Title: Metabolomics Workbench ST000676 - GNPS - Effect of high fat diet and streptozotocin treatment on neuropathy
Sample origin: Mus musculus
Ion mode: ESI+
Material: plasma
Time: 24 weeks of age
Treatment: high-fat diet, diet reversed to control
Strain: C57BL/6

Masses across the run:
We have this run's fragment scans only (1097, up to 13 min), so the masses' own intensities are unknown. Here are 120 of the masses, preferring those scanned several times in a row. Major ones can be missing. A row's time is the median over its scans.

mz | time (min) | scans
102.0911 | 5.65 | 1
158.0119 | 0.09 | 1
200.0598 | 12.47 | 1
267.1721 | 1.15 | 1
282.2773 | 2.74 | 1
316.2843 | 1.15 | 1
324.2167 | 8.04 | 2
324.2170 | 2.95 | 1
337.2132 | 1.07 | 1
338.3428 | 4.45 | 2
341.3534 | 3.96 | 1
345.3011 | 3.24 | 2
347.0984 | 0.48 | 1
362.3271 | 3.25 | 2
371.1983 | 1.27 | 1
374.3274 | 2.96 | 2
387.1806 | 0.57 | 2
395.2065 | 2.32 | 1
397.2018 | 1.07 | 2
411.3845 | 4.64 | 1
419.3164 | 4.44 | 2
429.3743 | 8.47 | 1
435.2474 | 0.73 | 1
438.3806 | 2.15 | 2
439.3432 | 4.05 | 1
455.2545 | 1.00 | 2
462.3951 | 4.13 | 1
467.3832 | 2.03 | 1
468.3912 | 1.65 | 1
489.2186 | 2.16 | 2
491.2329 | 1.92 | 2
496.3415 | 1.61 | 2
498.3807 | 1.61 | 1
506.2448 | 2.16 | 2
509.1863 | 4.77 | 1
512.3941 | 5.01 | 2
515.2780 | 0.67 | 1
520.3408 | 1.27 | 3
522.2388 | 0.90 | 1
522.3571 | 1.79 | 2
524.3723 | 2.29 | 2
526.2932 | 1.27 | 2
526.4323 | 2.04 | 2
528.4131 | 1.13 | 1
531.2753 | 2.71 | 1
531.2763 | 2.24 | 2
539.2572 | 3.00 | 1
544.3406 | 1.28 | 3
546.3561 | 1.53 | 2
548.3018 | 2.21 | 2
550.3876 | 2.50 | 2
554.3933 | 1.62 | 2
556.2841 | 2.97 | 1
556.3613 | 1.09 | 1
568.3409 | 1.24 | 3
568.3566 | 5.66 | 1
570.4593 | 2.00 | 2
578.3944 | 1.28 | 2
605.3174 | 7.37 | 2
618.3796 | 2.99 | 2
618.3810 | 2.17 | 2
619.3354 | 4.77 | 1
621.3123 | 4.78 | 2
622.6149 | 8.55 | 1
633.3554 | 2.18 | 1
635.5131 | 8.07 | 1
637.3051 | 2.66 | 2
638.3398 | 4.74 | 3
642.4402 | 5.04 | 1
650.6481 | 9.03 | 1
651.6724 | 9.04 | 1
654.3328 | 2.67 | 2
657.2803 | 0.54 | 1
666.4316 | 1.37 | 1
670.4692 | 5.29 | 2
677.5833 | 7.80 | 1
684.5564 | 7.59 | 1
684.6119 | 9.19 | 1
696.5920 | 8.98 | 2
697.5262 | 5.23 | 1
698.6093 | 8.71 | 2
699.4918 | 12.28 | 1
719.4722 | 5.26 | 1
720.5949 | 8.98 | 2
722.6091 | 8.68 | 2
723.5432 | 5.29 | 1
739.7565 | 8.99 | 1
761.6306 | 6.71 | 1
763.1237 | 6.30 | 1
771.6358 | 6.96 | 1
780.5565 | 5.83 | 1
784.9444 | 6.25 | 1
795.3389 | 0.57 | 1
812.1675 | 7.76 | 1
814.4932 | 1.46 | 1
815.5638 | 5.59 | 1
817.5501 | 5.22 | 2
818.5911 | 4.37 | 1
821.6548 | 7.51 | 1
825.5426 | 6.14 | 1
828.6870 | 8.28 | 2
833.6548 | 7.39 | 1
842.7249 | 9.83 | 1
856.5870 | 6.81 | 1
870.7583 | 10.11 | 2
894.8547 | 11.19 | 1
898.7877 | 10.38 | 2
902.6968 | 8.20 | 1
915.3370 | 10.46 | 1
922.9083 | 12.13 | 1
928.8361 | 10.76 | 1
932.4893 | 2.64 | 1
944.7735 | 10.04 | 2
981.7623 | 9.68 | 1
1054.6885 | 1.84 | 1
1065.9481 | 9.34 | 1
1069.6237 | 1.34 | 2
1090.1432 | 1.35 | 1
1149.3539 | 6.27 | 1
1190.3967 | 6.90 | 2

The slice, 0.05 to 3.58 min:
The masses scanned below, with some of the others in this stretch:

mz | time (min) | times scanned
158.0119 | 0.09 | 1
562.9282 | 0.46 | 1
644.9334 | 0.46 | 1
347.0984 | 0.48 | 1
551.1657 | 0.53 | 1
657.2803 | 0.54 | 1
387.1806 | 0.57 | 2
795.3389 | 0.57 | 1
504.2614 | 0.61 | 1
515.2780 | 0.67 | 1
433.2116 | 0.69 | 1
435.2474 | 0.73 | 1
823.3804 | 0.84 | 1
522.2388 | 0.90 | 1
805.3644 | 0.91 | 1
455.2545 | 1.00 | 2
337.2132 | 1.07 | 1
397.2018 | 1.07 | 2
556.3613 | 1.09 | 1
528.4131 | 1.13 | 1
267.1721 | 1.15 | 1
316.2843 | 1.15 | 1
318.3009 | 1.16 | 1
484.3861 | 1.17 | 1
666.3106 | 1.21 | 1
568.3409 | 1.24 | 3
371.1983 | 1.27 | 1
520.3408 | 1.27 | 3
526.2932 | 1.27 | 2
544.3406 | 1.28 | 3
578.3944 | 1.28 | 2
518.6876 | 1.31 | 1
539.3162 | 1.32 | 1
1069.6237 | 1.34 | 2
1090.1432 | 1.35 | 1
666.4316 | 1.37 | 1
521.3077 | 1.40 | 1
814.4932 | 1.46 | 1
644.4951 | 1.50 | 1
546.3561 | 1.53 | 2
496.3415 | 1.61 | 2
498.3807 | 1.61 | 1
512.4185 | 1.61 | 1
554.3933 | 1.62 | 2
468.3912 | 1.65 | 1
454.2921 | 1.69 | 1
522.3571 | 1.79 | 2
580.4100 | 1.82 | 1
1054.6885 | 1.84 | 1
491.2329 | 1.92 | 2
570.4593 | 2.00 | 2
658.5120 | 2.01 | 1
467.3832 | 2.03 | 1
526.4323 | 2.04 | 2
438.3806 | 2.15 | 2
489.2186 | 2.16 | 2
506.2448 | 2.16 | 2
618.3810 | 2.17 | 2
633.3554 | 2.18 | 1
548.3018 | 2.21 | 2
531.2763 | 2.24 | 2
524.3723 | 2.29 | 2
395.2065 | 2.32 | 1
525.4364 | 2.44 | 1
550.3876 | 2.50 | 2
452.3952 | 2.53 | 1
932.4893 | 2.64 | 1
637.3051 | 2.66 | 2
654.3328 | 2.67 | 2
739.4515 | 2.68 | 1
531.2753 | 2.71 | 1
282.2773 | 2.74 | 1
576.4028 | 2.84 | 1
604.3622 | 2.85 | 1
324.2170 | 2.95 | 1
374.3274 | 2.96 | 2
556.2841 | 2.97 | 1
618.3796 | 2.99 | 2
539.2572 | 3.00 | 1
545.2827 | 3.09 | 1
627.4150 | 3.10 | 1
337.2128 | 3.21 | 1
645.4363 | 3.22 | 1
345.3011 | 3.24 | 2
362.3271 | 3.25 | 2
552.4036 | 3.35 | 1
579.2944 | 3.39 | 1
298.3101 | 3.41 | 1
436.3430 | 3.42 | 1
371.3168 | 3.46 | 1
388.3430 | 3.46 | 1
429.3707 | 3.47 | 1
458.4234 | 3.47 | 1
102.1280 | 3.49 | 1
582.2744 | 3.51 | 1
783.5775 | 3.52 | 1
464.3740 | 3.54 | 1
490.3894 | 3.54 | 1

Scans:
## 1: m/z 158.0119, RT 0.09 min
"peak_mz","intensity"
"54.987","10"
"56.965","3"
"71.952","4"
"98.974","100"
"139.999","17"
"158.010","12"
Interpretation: Likely inorganic or metal-containing ion.

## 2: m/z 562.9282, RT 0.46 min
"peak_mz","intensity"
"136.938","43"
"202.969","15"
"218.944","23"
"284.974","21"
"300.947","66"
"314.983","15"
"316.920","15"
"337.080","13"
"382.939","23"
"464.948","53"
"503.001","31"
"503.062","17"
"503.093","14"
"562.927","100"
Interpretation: Likely inorganic or metal-containing ion. A better scan would help confirm this.

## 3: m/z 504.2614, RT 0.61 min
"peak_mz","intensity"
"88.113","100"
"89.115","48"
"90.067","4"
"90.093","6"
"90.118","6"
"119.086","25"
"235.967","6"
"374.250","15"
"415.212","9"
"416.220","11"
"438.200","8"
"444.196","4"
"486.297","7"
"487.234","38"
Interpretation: Neutral losses: NH3 to 487.234. Low-mass fragments fit 119.086 C9H11+, 88.113 C5H14N+.

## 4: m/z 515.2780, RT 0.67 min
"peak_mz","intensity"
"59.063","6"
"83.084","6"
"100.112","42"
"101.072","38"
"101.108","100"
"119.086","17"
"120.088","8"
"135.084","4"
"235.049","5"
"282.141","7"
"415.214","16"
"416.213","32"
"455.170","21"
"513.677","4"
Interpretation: Low-mass fragments fit 119.086 C9H11+, 101.108 C5H13N2+, 101.072 C4H9N2O+, 100.112 C6H14N+, 83.084 C6H11+.

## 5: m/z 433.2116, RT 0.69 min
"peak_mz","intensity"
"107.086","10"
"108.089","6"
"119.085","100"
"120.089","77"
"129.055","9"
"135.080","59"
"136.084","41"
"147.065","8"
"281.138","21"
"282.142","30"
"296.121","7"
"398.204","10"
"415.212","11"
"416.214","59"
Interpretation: Low-mass fragments fit 119.085 C9H11+, 107.086 C8H11+.

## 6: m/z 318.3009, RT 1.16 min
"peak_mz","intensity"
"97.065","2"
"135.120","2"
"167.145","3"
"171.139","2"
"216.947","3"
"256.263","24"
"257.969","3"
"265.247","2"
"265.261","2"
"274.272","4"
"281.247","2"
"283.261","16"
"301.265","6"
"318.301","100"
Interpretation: Ion formula probably C18H40NO3+.

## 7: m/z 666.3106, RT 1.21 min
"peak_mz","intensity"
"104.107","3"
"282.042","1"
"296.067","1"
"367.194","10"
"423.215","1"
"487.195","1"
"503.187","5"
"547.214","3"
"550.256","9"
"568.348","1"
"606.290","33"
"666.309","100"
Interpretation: Neutral losses: C2H4O2 to 606.290. Low-mass fragments fit 104.107 C5H14NO+.

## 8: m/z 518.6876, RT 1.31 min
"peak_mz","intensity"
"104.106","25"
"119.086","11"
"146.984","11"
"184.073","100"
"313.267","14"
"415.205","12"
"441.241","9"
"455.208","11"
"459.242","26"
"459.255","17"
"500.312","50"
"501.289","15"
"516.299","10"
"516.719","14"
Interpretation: Low-mass fragments fit 119.086 C9H11+, 104.106 C5H14NO+.

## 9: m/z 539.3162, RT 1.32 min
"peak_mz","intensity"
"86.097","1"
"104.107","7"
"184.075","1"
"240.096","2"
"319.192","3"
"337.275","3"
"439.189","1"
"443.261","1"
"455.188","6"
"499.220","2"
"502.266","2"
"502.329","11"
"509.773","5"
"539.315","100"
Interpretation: Low-mass fragments fit 104.107 C5H14NO+, 86.097 C5H12N+.

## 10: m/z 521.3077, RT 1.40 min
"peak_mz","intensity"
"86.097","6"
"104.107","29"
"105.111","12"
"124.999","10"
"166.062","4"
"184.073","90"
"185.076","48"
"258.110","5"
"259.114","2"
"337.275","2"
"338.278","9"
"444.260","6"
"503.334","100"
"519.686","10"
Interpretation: Low-mass fragments fit 104.107 C5H14NO+, 86.097 C5H12N+.

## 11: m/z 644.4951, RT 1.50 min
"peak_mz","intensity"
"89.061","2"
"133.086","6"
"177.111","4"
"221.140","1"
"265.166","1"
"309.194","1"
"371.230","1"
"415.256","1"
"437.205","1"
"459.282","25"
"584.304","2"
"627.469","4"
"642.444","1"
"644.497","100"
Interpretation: [M+NH4]+ of C32H66O11; a weak lead is CCCCCCCCCCCCOCCOCCOCCOCCOCCOCCOCCOCCOCCOCCO or something close to it. Class: Organooxygen compounds.
Chance of each structure for C32H66O11 [M+NH4]+: CCCCCCCCCCCCOCCOCCOCCOCCOCCOCCOCCOCCOCCOCCO (0.35); CCCCCCCCCCC(C)OCCOCCOCCOCCOCCOCCOCCOCCOCCOCCO (in silico) (0.03); not listed (0.62)
Peak formulas, by exact mass: m/z 644.497 precursor; m/z 627.469 C32H67O11+ loss of NH3; m/z 459.282 C20H43O11+; m/z 415.256 C18H39O10+; m/z 221.140 C10H21O5+; m/z 177.111 C8H17O4+; m/z 133.086 C6H13O3+; m/z 89.061 C4H9O2+

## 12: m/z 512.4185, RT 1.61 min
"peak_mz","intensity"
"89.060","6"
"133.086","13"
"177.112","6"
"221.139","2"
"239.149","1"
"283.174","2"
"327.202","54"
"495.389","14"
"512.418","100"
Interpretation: Likely formula C26H54O8 ([M+NH4]+, ion C26H58NO8+). Class: Organooxygen compounds.
Chance of each structure for C26H54O8 [M+NH4]+: Dodecylheptaglycol, CCCCCCCCCCCCOCCOCCOCCOCCOCCOCCOCCO (0.18); CCCCCCCCCCC(C)OCCOCCOCCOCCOCCOCCOCCO (in silico) (0.07); CCCCCCCC(CCCC)OCCOCCOCCOCCOCCOCCOCCO (0.06); not listed (0.69)
Peak formulas, by exact mass: m/z 512.418 precursor; m/z 495.389 C26H55O8+ loss of NH3; m/z 327.202 C14H31O8+; m/z 177.112 C8H17O4+; m/z 133.086 C6H13O3+; m/z 89.060 C4H9O2+

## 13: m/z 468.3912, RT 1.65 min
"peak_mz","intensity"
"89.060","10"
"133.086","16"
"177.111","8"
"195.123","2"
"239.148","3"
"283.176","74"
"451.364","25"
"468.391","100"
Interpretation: Likely formula C24H50O7 ([M+NH4]+, ion C24H54NO7+). Class: Organooxygen compounds.
Chance of each structure for C24H50O7 [M+NH4]+: Hexaethylene glycol monododecyl ether, CCCCCCCCCCCCOCCOCCOCCOCCOCCOCCO (0.45); CCCCCCCCCCC(C)OCCOCCOCCOCCOCCOCCO (in silico) (0.04); CCCCCCCC(CCCC)OCCOCCOCCOCCOCCOCCO (0.03); not listed (0.48)
Peak formulas, by exact mass: m/z 468.391 precursor; m/z 451.364 C24H51O7+ loss of NH3; m/z 283.176 C12H27O7+

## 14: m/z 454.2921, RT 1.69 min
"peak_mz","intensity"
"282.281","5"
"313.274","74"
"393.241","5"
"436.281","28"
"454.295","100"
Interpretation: lysophosphatidylethanolamine; LPE 16:0; C21H44NO7P; [M+H]+.
Peak formulas, by exact mass: m/z 454.295 precursor; m/z 436.281 C21H43NO6P+ loss of H2O; m/z 393.241 C19H38O6P+ loss of C2H7NO; m/z 313.274 C19H37O3+; m/z 282.281 C18H36NO+

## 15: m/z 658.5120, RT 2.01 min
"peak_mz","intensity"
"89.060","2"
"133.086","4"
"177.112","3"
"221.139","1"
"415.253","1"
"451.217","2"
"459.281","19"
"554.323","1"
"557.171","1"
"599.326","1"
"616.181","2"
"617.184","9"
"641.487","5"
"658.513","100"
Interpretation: Ion formula probably C33H72NO11+.
Chance of each structure for C33H68O11 [M+NH4]+: CCCCCCCCCCCC(C)OCCOCCOCCOCCOCCOCCOCCOCCOCCOCCO (0.28); C13-Alcohol-10-ethoxylate, CCCCCCCCCCCCCOCCOCCOCCOCCOCCOCCOCCOCCOCCOCCO (0.10); not listed (0.62)
Peak formulas, by exact mass: m/z 658.513 precursor; m/z 641.487 C33H69O11+ loss of NH3; m/z 459.281 C20H43O11+; m/z 415.253 C18H39O10+; m/z 221.139 C10H21O5+; m/z 177.112 C8H17O4+; m/z 133.086 C6H13O3+; m/z 89.060 C4H9O2+

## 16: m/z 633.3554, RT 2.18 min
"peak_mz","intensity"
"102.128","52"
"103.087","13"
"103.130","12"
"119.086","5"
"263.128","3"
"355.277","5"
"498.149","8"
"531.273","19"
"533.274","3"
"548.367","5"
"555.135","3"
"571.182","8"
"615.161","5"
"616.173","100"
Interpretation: Low-mass fragments fit 103.087 C4H11N2O+, 102.128 C6H16N+.

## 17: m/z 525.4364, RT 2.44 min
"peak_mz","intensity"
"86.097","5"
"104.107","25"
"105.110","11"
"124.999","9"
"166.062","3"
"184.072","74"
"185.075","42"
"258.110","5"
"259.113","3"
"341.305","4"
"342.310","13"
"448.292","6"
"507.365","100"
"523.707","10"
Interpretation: Low-mass fragments fit 104.107 C5H14NO+, 86.097 C5H12N+.

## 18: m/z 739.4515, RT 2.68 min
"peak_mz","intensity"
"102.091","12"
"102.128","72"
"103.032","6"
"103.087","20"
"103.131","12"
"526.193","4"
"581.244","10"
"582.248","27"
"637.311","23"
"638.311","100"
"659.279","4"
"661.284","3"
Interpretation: Low-mass fragments fit 103.087 C4H11N2O+, 102.128 C6H16N+.

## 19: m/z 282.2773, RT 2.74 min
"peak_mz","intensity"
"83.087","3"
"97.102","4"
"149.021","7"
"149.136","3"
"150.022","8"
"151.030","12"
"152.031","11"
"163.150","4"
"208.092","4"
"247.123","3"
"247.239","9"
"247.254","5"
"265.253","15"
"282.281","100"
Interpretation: Ion formula probably C18H36NO+.

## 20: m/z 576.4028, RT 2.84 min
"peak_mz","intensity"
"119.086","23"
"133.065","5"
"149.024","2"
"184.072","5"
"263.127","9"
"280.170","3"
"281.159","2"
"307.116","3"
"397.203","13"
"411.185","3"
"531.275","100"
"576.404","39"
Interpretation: Ion formula probably C30H59NO7P+.

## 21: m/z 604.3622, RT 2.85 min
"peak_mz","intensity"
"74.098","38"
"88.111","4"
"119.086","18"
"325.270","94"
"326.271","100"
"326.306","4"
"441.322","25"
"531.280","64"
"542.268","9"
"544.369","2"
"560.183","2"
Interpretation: Low-mass fragments fit 119.086 C9H11+, 74.098 C4H12N+.

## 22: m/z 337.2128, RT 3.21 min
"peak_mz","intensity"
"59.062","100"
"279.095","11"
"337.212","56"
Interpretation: Ion formula probably C18H29N2O4+. Much of the strong signal is not assigned to this ion.

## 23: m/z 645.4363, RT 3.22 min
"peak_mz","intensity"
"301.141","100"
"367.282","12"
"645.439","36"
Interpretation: Candidate ion formulas, none certain: C36H62NaO8+, score 0.19.

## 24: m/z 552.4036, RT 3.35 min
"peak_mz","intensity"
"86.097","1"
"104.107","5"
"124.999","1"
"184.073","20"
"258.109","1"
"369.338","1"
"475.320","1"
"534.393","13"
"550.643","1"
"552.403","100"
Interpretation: [M+H]+ of LPC 20:0, C28H58NO7P (rule-based lipid annotation).
Peak formulas, by exact mass: m/z 552.403 precursor; m/z 534.393 C28H57NO6P+ loss of H2O; m/z 369.338 C23H45O3+; m/z 184.073 C5H15NO4P+; m/z 104.107 C5H14NO+

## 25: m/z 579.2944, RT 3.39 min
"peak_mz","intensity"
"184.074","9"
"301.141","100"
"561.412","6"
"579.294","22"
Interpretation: Composition C32H44NaO8+; not identified further.

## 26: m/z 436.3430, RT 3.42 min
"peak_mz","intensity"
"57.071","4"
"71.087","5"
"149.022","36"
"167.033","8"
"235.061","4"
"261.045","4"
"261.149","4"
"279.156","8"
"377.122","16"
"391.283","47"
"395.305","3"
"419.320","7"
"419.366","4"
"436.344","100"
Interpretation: Composition C26H46NO4+; not identified further. A better scan would help confirm this.

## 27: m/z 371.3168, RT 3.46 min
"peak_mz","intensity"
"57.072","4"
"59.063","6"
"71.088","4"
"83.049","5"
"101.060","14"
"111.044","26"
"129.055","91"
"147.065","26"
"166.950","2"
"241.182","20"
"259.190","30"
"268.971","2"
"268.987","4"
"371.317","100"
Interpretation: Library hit: Di(2-ethylhexyl) adipate; C22H42O4; [M+H]+; CCCCC(CC)COC(=O)CCCCC(=O)OCC(CC)CCCC. Belongs to Lipids and lipid-like molecules / Fatty Acyls.
Peak formulas, by exact mass: m/z 371.317 precursor; m/z 259.190 C14H27O4+ (piece *OC(=O)CCCCC(=O)OCC(CC)CCCC); m/z 147.065 C6H11O4+; m/z 129.055 C6H9O3+; m/z 111.044 C6H7O2+; m/z 101.060 C5H9O2+; m/z 83.049 C5H7O+

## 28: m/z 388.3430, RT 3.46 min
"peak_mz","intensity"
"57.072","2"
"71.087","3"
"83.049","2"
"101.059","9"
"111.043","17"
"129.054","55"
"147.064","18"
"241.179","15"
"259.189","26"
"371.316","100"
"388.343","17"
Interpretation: Comes out with scan 27, and together they fit one molecule, C22H42O4, as [M+H]+ there and [M+NH4]+ here. The ion is then C22H46NO4+.
Peak formulas, by exact mass: m/z 388.343 precursor; m/z 371.316 C22H43O4+ loss of NH3; m/z 259.189 C14H27O4+; m/z 147.064 C6H11O4+; m/z 129.054 C6H9O3+; m/z 111.043 C6H7O2+; m/z 101.059 C5H9O2+

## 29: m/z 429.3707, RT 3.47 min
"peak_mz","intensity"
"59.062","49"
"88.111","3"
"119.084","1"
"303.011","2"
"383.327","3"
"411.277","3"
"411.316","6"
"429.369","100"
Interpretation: Composition C24H49N2O4+; not identified further. This ion alone may not settle the call.

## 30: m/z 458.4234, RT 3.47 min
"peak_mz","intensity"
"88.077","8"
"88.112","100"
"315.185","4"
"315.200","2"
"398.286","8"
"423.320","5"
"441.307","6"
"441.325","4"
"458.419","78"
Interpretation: Low-mass fragments fit 88.112 C5H14N+. Candidate ion formulas, none certain: C27H56NO4+, score 0.41.

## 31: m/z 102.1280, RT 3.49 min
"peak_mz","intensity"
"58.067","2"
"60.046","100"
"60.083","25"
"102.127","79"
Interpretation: Ion formula probably C6H16N+.

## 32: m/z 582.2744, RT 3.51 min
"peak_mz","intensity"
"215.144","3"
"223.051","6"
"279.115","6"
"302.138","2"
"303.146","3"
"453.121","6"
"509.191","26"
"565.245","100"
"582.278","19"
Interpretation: Ion formula probably C29H46NO7P2+.
Peak formulas, by exact mass: m/z 582.278 precursor; m/z 565.245 C29H43O7P2+ loss of NH3; m/z 453.121 C21H27O7P2+; m/z 223.051 C11H12O3P+

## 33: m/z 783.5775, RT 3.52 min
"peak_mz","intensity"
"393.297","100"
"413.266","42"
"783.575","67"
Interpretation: Likely formula C46H80O8 ([M+Na]+, ion C46H80NaO8+).

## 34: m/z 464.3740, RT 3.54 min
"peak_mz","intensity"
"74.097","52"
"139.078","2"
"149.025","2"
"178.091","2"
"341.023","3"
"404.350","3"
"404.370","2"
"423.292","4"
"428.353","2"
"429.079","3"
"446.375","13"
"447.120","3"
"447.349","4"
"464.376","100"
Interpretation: Ion formula probably C28H50NO4+. A better scan would help confirm this.
Peak formulas, by exact mass: m/z 464.376 precursor; m/z 447.349 C28H47O4+ loss of NH3; m/z 404.350 C26H46NO2+ loss of C2H4O2; m/z 74.097 C4H12N+

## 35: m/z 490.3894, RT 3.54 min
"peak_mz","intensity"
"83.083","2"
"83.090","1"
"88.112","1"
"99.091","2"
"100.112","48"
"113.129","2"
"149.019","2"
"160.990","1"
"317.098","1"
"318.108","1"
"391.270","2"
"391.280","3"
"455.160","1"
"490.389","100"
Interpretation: Likely formula C30H51NO4 ([M+H]+, ion C30H52NO4+). Class: Steroids and steroid derivatives. A better scan would help confirm this.
Peak formulas, by exact mass: m/z 490.389 precursor; m/z 100.112 C6H14N+

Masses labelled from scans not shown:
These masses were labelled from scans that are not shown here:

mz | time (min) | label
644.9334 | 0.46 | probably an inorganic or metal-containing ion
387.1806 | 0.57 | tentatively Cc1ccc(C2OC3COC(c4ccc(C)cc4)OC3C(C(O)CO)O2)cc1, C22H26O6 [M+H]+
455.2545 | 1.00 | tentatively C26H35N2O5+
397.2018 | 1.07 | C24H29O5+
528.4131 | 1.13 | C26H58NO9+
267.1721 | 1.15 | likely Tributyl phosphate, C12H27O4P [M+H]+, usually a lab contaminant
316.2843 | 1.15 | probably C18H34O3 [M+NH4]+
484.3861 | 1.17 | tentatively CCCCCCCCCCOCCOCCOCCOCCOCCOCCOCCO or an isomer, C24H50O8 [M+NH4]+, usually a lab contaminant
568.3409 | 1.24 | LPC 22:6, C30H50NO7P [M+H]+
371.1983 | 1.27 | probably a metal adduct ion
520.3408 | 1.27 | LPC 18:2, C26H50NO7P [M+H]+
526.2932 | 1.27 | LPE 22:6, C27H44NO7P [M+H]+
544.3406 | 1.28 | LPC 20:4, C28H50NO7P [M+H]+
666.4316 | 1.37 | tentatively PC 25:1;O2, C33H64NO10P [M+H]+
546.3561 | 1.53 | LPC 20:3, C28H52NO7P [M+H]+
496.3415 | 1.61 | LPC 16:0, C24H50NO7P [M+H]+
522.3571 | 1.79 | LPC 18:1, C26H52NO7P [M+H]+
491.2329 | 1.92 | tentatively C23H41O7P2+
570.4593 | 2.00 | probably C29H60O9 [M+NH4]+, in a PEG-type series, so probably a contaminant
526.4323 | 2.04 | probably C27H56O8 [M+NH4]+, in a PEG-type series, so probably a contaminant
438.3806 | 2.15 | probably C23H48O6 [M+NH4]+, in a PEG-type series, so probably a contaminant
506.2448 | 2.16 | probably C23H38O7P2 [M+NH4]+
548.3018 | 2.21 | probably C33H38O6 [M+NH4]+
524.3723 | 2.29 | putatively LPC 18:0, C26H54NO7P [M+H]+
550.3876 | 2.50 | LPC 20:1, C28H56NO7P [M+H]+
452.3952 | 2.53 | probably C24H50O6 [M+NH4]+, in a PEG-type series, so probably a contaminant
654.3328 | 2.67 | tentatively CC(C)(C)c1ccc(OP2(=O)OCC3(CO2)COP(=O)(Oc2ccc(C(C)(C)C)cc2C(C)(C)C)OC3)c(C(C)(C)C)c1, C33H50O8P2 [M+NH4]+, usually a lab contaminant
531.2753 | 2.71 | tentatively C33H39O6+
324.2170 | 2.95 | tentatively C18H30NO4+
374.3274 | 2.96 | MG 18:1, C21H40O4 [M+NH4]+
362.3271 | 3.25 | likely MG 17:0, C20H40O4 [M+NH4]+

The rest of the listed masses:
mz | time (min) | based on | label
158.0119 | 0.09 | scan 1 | probably an inorganic or metal-containing ion
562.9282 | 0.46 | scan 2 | probably an inorganic or metal-containing ion
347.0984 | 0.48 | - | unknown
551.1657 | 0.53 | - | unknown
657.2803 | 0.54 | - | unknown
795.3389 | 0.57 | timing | probably [2M+Na]+ of the molecule that gives 387.1806 (C22H26O6)
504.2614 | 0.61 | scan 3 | unknown
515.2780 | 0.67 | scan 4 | unknown
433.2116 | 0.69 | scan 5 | unknown
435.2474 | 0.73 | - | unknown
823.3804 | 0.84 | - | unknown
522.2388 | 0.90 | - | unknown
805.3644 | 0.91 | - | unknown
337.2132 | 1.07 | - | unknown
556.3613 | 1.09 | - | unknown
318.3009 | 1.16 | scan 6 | tentatively C18H40NO3+
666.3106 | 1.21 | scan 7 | unknown
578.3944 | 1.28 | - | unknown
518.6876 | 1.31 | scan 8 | unknown
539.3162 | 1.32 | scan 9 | unknown
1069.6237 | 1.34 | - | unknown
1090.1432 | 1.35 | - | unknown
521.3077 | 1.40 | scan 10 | unknown
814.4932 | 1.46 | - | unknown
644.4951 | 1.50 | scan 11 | tentatively CCCCCCCCCCCCOCCOCCOCCOCCOCCOCCOCCOCCOCCOCCO or an isomer, C32H66O11 [M+NH4]+, usually a lab contaminant
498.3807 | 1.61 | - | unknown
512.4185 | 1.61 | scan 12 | probably C26H54O8 [M+NH4]+, in a PEG-type series, so probably a contaminant
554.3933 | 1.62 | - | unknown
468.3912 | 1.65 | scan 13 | probably C24H50O7 [M+NH4]+, in a PEG-type series, so probably a contaminant
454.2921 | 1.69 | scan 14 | LPE 16:0, C21H44NO7P [M+H]+
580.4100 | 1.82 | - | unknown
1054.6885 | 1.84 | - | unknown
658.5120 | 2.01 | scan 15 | tentatively C33H72NO11+, in a PEG-type series, so probably a contaminant
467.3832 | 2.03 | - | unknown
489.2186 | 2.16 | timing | probably [M+H]+ of the molecule that gives 506.2448 (C23H38O7P2)
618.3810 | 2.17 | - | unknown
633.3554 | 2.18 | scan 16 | unknown
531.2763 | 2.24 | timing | probably [M+H]+ of the molecule that gives 548.3018 (C33H38O6)
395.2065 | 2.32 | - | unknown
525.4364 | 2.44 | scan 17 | unknown
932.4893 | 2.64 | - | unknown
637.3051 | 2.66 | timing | probably [M+H]+ of the molecule that gives 654.3328 (C33H50O8P2), usually a lab contaminant
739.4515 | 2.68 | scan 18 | unknown
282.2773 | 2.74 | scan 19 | tentatively C18H36NO+
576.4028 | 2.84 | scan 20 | tentatively C30H59NO7P+
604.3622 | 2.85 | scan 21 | unknown
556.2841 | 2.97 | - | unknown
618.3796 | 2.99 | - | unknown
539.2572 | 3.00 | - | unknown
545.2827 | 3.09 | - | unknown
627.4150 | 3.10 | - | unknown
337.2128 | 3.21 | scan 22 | tentatively C18H29N2O4+ (the spectrum may be mixed)
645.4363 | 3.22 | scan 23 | unknown
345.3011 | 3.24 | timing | probably [M+H]+ of the molecule that gives 362.3271 (likely MG 17:0)
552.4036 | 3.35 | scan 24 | LPC 20:0, C28H58NO7P [M+H]+
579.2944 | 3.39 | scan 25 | C32H44NaO8+
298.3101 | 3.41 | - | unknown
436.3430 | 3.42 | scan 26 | probably C26H46NO4+
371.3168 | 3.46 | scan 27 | putatively Di(2-ethylhexyl) adipate, C22H42O4 [M+H]+, usually a lab contaminant
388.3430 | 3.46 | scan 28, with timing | probably [M+NH4]+ of the molecule that gives 371.3168 (putatively Di(2-ethylhexyl) adipate), usually a lab contaminant
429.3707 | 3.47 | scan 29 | probably C24H49N2O4+
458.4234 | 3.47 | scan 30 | unknown
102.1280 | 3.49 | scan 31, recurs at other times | tentatively C6H16N+ (perhaps background, or a peak's tail)
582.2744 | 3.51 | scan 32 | tentatively C29H46NO7P2+
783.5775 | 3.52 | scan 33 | probably C46H80O8 [M+Na]+
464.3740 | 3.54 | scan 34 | tentatively C28H50NO4+
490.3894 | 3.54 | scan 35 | probably C30H51NO4 [M+H]+

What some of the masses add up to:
- At 0.57 min, 2 masses probably come from one molecule, tentatively Cc1ccc(C2OC3COC(c4ccc(C)cc4)OC3C(C(O)CO)O2)cc1 (C22H26O6): 387.1806 [M+H]+ and 795.3389 [2M+Na]+.
- At 2.16 min, 2 masses probably come from one molecule, C23H38O7P2: 506.2448 [M+NH4]+ and 489.2186 [M+H]+.
- At 2.21 min, 2 masses probably come from one molecule, C33H38O6: 548.3018 [M+NH4]+ and 531.2763 [M+H]+.
- At 2.67 min, 2 masses probably come from one molecule, tentatively CC(C)(C)c1ccc(OP2(=O)OCC3(CO2)COP(=O)(Oc2ccc(C(C)(C)C)cc2C(C)(C)C)OC3)c(C(C)(C)C)c1 (C33H50O8P2), usually a lab contaminant: 654.3328 [M+NH4]+ and 637.3051 [M+H]+.
- At 3.25 min, 2 masses probably come from one molecule, likely MG 17:0 (C20H40O4): 362.3271 [M+NH4]+ and 345.3011 [M+H]+.
- At 3.46 min, 2 masses probably come from one molecule, putatively Di(2-ethylhexyl) adipate (C22H42O4), usually a lab contaminant: 371.3168 [M+H]+ and 388.3430 [M+NH4]+.